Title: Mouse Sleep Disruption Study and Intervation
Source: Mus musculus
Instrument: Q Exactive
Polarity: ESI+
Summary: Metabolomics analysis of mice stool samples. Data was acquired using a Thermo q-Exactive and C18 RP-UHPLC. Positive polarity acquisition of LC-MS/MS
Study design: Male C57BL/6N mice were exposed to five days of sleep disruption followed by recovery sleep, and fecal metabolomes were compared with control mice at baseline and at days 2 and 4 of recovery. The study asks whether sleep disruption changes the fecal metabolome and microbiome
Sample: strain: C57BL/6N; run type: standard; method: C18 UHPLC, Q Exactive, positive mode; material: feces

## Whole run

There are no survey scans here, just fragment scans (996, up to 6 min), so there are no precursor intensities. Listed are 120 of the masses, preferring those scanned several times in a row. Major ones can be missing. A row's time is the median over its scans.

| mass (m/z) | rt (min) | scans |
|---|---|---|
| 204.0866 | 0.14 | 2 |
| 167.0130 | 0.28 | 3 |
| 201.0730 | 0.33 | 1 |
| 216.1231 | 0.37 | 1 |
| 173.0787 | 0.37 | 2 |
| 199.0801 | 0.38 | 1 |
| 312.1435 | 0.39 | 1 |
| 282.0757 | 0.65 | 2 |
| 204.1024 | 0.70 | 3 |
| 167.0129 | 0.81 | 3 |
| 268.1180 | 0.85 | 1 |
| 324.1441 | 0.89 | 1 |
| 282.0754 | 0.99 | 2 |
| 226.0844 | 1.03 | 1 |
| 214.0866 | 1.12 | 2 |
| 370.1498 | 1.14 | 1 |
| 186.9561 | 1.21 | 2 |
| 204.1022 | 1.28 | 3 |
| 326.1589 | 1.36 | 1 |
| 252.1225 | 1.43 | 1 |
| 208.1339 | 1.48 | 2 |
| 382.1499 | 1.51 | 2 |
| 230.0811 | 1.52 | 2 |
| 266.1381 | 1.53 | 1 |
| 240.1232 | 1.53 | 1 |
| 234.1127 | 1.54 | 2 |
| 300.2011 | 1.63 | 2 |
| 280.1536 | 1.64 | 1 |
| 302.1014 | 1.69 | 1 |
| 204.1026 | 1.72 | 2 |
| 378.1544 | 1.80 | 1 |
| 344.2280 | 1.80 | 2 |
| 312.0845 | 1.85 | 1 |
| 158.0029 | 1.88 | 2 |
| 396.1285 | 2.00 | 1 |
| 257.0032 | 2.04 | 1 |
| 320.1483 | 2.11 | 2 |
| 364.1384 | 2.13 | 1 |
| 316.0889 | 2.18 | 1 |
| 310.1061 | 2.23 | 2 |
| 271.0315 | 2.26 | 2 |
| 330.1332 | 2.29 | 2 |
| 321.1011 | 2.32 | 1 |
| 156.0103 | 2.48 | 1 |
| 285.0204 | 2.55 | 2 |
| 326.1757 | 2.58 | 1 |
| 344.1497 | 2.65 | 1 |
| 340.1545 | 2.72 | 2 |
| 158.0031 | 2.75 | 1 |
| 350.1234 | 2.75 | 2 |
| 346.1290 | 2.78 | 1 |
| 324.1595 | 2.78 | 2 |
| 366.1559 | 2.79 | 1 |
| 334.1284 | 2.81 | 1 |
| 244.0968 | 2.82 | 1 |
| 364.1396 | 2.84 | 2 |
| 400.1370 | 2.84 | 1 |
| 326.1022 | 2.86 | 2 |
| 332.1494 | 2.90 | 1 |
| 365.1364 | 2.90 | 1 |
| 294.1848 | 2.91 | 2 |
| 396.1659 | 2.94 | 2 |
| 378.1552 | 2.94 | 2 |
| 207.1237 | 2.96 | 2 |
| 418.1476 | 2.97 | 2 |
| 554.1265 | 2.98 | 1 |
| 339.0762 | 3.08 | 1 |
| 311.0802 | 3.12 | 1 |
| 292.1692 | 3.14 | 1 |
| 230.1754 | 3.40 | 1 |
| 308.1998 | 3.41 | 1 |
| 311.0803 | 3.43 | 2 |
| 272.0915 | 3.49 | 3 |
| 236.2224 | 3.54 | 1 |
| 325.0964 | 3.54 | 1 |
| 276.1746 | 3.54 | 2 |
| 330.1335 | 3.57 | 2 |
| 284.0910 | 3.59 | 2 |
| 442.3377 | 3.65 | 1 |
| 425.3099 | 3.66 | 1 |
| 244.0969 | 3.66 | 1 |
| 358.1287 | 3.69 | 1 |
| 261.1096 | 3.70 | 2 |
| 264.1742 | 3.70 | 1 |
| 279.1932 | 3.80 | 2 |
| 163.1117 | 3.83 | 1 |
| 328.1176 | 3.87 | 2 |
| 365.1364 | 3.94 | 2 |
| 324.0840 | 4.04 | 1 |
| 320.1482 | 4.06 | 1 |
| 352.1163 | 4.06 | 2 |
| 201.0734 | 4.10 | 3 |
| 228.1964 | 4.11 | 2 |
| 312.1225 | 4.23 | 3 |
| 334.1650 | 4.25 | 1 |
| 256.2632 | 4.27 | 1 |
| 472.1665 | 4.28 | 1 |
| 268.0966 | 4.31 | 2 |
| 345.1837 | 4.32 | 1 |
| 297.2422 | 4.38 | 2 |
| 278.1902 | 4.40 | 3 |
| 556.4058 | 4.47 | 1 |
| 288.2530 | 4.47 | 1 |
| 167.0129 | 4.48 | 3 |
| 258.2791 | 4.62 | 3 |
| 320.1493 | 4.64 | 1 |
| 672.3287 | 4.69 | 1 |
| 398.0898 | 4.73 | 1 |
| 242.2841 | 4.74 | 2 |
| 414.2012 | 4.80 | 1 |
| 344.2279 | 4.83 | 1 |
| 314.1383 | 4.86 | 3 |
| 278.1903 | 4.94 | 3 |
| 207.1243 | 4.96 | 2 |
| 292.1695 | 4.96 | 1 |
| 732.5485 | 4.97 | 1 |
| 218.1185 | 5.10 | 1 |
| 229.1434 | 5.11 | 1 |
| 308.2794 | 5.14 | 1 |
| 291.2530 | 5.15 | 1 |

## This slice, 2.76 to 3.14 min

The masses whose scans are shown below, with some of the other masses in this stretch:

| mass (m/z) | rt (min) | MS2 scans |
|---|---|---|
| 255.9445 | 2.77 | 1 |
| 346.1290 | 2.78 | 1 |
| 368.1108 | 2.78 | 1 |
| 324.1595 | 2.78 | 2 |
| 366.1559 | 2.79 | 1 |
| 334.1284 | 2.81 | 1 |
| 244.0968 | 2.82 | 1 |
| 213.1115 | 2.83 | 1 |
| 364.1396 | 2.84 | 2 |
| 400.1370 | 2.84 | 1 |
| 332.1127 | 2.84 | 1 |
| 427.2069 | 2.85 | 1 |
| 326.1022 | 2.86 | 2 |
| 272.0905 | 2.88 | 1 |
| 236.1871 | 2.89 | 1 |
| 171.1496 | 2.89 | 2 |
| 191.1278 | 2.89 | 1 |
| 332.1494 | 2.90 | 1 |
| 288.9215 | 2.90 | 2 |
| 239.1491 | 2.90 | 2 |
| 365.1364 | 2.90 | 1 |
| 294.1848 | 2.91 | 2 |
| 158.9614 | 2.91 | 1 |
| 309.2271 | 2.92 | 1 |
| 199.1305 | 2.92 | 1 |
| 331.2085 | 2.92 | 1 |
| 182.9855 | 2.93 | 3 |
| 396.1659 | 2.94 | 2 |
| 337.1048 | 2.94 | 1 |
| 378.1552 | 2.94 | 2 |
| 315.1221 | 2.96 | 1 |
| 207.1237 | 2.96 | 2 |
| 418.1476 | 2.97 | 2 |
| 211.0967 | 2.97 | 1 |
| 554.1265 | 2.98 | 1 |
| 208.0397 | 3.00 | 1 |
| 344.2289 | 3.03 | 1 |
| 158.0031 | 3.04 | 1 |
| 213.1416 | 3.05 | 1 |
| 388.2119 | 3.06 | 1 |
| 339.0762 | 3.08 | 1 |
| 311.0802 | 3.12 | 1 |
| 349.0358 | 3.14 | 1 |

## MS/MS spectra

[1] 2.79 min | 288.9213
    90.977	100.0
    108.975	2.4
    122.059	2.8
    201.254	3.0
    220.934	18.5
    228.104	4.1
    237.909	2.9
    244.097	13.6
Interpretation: Reads as inorganic or metal-containing ion. (p = 0.80)

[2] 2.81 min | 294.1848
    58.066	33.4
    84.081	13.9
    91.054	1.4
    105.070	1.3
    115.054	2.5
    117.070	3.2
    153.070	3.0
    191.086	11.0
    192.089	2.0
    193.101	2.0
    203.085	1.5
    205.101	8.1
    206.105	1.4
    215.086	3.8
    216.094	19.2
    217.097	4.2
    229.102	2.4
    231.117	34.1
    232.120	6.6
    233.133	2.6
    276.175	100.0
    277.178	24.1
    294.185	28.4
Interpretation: Likely E-10-Hydroxyamitriptyline, CN(C)CCC=C1c2ccccc2CC(O)c2ccccc21 (C20H23NO, [M+H]+). (p = 0.73). Class: Dibenzocycloheptenes.
Ranked candidates for C20H23NO [M+H]+:
E-10-Hydroxyamitriptyline, CN(C)CCC=C1c2ccccc2CC(O)c2ccccc21 (0.73)
CN(C)CCCC1(O)c2ccccc2C=Cc2ccccc21 (0.05)
other (0.22)
Assigned peaks:
58.066 = C3H8N+ dimethyliminium
84.081 = C5H10N+
191.086 = C15H11+
205.101 = C16H13+
216.094 = C17H12+•
231.117 = C18H15+
276.175 = C20H22N+
294.185 = C20H24NO+ (precursor)

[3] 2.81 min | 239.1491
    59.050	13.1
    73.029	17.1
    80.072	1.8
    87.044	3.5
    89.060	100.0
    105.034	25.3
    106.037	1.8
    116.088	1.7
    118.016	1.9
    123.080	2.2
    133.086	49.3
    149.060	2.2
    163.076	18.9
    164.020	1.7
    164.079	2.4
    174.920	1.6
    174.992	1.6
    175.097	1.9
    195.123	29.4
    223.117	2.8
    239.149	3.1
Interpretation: Likely pentaethylene glycol, OCCOCCOCCOCCOCCO (C10H22O6, [M+H]+). (p = 0.84). Class: Organooxygen compounds.
Ranked candidates for C10H22O6 [M+H]+:
pentaethylene glycol, OCCOCCOCCOCCOCCO (0.84)
other (0.16)
Assigned peaks:
59.050 = C3H7O+
73.029 = C3H5O2+
89.060 = C4H9O2+
105.034 = C7H5O+
133.086 = C6H13O3+
195.123 = C8H19O5+
239.149 = C10H23O6+ (precursor)

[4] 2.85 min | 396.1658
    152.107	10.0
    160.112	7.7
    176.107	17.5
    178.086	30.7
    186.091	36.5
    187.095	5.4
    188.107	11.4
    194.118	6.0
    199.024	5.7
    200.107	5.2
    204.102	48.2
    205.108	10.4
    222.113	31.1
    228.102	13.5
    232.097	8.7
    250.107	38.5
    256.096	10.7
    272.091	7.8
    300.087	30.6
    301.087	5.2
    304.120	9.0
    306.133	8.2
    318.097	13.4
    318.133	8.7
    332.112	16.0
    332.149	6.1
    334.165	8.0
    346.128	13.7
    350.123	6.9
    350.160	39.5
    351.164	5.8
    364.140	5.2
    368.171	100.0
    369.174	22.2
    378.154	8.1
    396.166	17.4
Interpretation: C19H26NO8+; most likely C19H25NO8 as [M+H]+. No structure assigned. (p = 0.89).
Assigned peaks:
152.107 = C9H14NO+
160.112 = C11H14N+
176.107 = C11H14NO+
178.086 = C10H12NO2+
186.091 = C12H12NO+
188.107 = C12H14NO+
194.118 = C11H16NO2+
199.024 = C8H7O6+
200.107 = C13H14NO+
204.102 = C12H14NO2+
222.113 = C12H16NO3+
228.102 = C14H14NO2+
232.097 = C13H14NO3+
250.107 = C13H16NO4+
256.096 = C12H16O6+•
300.087 = C16H14NO5+
304.120 = C16H18NO5+
306.133 = C16H20NO5+
318.097 = C16H16NO6+
318.133 = C17H20NO5+
332.112 = C17H18NO6+
332.149 = C18H22NO5+
334.165 = C18H24NO5+
346.128 = C18H20NO6+
350.123 = C17H20NO7+
350.160 = C18H24NO6+
364.140 = C18H22NO7+
368.171 = C18H26NO7+
378.154 = C19H24NO7+
396.166 = C19H26NO8+ (precursor)

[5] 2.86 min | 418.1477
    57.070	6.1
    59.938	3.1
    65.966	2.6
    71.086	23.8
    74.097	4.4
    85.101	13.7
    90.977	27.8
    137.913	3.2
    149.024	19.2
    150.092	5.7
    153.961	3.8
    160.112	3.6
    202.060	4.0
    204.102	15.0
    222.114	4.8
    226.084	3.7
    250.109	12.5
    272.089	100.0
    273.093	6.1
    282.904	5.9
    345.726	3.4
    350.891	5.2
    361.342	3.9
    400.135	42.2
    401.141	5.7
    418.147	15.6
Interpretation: Appears at about the same time as scan 4, and the two masses fit one molecule, C19H25NO8, as [M+H]+ there and [M+Na]+ here. That would make the ion C19H25NNaO8+.
Assigned peaks:
57.070 = C4H9+
71.086 = C5H11+
74.097 = C4H12N+
85.101 = C6H13+
149.024 = C8H5O3+
150.092 = C9H12NO+
204.102 = C12H14NO2+
222.114 = C12H16NO3+
250.109 = C13H16NO4+
272.089 = C13H15NNaO4+
400.135 = C19H23NNaO7+
418.147 = C19H25NNaO8+ (precursor)

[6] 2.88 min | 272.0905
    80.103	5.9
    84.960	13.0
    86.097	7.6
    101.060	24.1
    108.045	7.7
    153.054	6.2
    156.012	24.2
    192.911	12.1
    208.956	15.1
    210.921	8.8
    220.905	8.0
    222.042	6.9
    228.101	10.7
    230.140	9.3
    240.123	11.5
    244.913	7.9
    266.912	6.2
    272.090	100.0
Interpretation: Mass differences fit CO2 to 228.101. Fragments with one fitting formula: 86.097 C5H12N+. Possible markers: 86.097 (leucine or isoleucine immonium).

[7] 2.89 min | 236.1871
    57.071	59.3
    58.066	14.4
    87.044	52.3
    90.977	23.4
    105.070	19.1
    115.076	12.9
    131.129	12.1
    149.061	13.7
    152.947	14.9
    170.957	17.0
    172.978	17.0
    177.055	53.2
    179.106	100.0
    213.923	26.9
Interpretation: Fragments with one fitting formula: 131.129 C5H15N4+, 58.066 C3H8N+, 57.071 C4H9+.

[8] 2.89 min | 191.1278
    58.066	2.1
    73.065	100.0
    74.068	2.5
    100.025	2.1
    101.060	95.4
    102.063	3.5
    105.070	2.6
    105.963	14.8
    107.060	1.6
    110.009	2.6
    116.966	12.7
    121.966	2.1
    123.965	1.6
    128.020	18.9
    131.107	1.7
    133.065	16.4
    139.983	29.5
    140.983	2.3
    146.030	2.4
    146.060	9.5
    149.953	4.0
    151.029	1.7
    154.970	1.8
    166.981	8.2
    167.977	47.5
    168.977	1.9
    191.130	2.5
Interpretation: C9H19O4+; most likely C9H18O4 as [M+H]+. No structure assigned. (p = 0.88).
Ranked candidates for C9H18O4 [M+H]+:
1-(1-methoxypropan-2-yloxy)propan-2-yl acetate, COCC(C)OCC(C)OC(C)=O (0.24)
other (0.76)
Assigned peaks:
73.065 = C4H9O+
101.060 = C5H9O2+
191.130 = C9H19O4+ (precursor)

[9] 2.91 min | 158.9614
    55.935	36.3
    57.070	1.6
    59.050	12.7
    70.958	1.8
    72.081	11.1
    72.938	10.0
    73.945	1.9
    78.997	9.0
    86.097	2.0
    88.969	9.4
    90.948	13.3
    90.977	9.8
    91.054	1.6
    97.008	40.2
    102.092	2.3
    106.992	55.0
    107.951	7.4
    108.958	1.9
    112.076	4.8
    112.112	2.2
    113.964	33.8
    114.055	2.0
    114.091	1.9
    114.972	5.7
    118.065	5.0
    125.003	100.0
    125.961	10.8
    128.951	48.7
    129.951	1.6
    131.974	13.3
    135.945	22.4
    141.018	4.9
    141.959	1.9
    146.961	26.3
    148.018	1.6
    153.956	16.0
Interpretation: Reads as salt cluster ion. (p = 0.80)

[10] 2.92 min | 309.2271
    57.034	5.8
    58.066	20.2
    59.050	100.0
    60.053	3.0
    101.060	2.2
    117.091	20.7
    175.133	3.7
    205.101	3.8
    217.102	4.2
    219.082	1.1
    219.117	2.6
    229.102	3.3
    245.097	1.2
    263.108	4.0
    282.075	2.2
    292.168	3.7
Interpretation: C15H33O6+; most likely C15H32O6 as [M+H]+. No structure assigned. (p = 0.73). Class: Organooxygen compounds. This scan alone may not settle the call.
Ranked candidates for C15H32O6 [M+H]+:
PPG (5), CC(O)COC(C)COC(C)COC(C)COC(C)CO (0.21)
other (0.79)
Assigned peaks:
57.034 = C3H5O+
59.050 = C3H7O+
117.091 = C6H13O2+

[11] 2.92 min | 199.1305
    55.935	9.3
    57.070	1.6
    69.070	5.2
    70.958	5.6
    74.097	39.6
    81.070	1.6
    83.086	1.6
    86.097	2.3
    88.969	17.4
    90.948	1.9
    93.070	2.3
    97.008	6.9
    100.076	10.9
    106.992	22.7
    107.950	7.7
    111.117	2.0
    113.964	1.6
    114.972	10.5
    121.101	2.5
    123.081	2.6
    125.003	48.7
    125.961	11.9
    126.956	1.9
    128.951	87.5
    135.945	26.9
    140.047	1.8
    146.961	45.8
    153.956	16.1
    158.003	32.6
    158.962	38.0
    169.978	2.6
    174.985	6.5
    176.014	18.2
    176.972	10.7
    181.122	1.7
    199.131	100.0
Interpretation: Fragments with one fitting formula: 74.097 C4H12N+.

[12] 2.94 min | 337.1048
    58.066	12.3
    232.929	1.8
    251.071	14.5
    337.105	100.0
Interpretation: Likely Diethylene glycol dibenzoate, O=C(OCCOCCOC(=O)c1ccccc1)c1ccccc1 (C18H18O5, [M+Na]+). This ion alone may not settle the call. (p = 0.79).
Assigned peaks:
251.071 = C16H11O3+
337.105 = C18H18NaO5+ (precursor)

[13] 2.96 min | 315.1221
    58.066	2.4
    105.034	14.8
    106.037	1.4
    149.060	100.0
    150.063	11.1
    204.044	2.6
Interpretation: Likely Diethylene glycol dibenzoate, O=C(OCCOCCOC(=O)c1ccccc1)c1ccccc1 (C18H18O5, [M+H]+). (p = 0.84).
Ranked candidates for C18H18O5 [M+H]+:
Diethylene glycol dibenzoate, O=C(OCCOCCOC(=O)c1ccccc1)c1ccccc1 (0.84)
other (0.16)
Assigned peaks:
105.034 = C7H5O+ benzoyl
149.060 = C9H9O2+

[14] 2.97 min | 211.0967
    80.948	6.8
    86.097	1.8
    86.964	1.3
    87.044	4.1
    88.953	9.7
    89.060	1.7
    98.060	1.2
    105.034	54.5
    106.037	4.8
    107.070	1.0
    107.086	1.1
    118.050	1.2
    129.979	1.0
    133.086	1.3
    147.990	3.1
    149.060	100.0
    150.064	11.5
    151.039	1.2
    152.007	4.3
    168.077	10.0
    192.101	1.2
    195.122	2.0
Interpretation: [M+H]+ of C11H14O4; best candidate, uncertain: 2-(2-Hydroxyethoxy)ethyl benzoate, O=C(OCCOCCO)c1ccccc1. (p = 0.69). Class: Benzene and substituted derivatives. This scan alone may not settle the call.
Ranked candidates for C11H14O4 [M+H]+:
2-(2-Hydroxyethoxy)ethyl benzoate, O=C(OCCOCCO)c1ccccc1 (0.69)
other (0.31)
Assigned peaks:
87.044 = C4H7O2+
105.034 = C7H5O+
149.060 = C9H9O2+

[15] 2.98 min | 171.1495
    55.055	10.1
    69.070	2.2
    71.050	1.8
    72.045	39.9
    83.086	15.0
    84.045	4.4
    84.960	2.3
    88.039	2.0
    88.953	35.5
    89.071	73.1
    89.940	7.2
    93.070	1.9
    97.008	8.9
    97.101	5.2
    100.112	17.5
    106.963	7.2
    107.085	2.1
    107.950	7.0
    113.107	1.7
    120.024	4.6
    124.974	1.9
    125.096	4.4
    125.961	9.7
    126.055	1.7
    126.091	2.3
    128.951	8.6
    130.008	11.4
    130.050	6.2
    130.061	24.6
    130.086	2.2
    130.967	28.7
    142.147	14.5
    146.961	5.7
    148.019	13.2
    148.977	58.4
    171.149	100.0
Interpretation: C9H19N2O+; most likely C9H18N2O as [M+H]+. No structure assigned.

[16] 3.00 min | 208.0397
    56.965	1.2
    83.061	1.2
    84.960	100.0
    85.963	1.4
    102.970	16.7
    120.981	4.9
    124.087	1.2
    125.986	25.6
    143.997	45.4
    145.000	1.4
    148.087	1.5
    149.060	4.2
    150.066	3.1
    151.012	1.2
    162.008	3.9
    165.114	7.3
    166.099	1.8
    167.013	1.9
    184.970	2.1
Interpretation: Reads as calcium adduct ion (CaC7H10N3O2+). (p = 0.80)

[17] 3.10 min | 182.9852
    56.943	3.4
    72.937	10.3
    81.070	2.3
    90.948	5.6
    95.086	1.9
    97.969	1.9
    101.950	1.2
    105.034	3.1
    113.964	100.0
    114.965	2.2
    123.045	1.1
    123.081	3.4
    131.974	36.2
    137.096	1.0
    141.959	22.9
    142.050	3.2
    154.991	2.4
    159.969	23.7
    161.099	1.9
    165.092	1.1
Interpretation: Reads as inorganic or metal-containing ion. (p = 0.80)

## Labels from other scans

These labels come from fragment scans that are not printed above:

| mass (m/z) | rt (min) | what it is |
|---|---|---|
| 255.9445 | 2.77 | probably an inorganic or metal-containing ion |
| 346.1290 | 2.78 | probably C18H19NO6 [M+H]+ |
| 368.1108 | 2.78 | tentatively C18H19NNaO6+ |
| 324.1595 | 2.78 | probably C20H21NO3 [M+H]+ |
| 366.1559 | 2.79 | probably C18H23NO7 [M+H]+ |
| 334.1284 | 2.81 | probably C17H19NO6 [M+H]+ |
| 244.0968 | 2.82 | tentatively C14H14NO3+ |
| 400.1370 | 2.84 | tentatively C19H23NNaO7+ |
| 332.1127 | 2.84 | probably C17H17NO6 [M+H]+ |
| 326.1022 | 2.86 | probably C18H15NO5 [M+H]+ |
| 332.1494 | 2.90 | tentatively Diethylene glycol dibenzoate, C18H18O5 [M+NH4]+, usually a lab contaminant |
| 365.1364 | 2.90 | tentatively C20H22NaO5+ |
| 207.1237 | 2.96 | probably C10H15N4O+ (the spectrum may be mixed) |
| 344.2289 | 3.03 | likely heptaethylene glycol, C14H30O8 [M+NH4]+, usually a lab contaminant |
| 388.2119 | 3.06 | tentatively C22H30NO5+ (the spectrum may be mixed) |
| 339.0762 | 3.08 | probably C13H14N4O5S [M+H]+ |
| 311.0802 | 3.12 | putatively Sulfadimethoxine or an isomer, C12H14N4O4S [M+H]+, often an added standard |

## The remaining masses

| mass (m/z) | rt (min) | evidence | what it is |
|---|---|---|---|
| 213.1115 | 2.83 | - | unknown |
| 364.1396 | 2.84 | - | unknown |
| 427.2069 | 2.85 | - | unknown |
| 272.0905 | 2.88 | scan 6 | unknown |
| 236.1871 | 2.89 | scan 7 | unknown |
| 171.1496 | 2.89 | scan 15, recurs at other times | probably C9H18N2O [M+H]+ (perhaps background, or a peak's tail) |
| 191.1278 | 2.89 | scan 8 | probably C9H18O4 [M+H]+ |
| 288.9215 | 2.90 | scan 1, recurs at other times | probably an inorganic or metal-containing ion (perhaps background, or a peak's tail) |
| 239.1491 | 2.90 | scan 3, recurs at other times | likely pentaethylene glycol, C10H22O6 [M+H]+, usually a lab contaminant (perhaps background, or a peak's tail) |
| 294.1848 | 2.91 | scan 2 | likely E-10-Hydroxyamitriptyline, C20H23NO [M+H]+ |
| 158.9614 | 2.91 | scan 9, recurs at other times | probably a salt cluster ion (perhaps background, or a peak's tail) |
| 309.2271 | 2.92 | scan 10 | probably C15H32O6 [M+H]+ |
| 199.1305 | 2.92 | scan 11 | unknown |
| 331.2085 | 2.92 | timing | probably [M+Na]+ of the molecule that gives 309.2271 (C15H32O6) |
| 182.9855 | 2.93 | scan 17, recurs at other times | probably an inorganic or metal-containing ion (perhaps background, or a peak's tail) |
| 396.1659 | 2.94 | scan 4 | probably C19H25NO8 [M+H]+ |
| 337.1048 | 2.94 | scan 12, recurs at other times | likely Diethylene glycol dibenzoate, C18H18O5 [M+Na]+, usually a lab contaminant (perhaps background, or a peak's tail) |
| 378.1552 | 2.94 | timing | probably [M+H-H2O]+ of the molecule that gives 396.1659 (C19H25NO8) |
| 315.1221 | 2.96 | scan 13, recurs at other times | likely Diethylene glycol dibenzoate, C18H18O5 [M+H]+, usually a lab contaminant (perhaps background, or a peak's tail) |
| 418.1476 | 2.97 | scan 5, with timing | probably [M+Na]+ of the molecule that gives 396.1659 (C19H25NO8) |
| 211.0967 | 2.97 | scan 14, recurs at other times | tentatively 2-(2-Hydroxyethoxy)ethyl benzoate, C11H14O4 [M+H]+, usually a lab contaminant (perhaps background, or a peak's tail) |
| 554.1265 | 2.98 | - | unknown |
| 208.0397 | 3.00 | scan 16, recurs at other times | probably a calcium adduct ion (perhaps background, or a peak's tail) |
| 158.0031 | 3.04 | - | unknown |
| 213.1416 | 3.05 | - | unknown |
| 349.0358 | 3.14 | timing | probably [M+K]+ of the molecule that gives 311.0802 (putatively Sulfadimethoxine or an isomer), often an added standard |

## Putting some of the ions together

- At 2.92 min, 2 masses probably come from one molecule, C15H32O6: 309.2271 [M+H]+ and 331.2085 [M+Na]+.
- At 2.94 min, 3 masses probably come from one molecule, C19H25NO8: 396.1659 [M+H]+, 418.1476 [M+Na]+ and 378.1552 [M+H-H2O]+.
- At 3.12 min, 2 masses probably come from one molecule, putatively Sulfadimethoxine or an isomer (C12H14N4O4S), often an added standard: 311.0802 [M+H]+ and 349.0358 [M+K]+.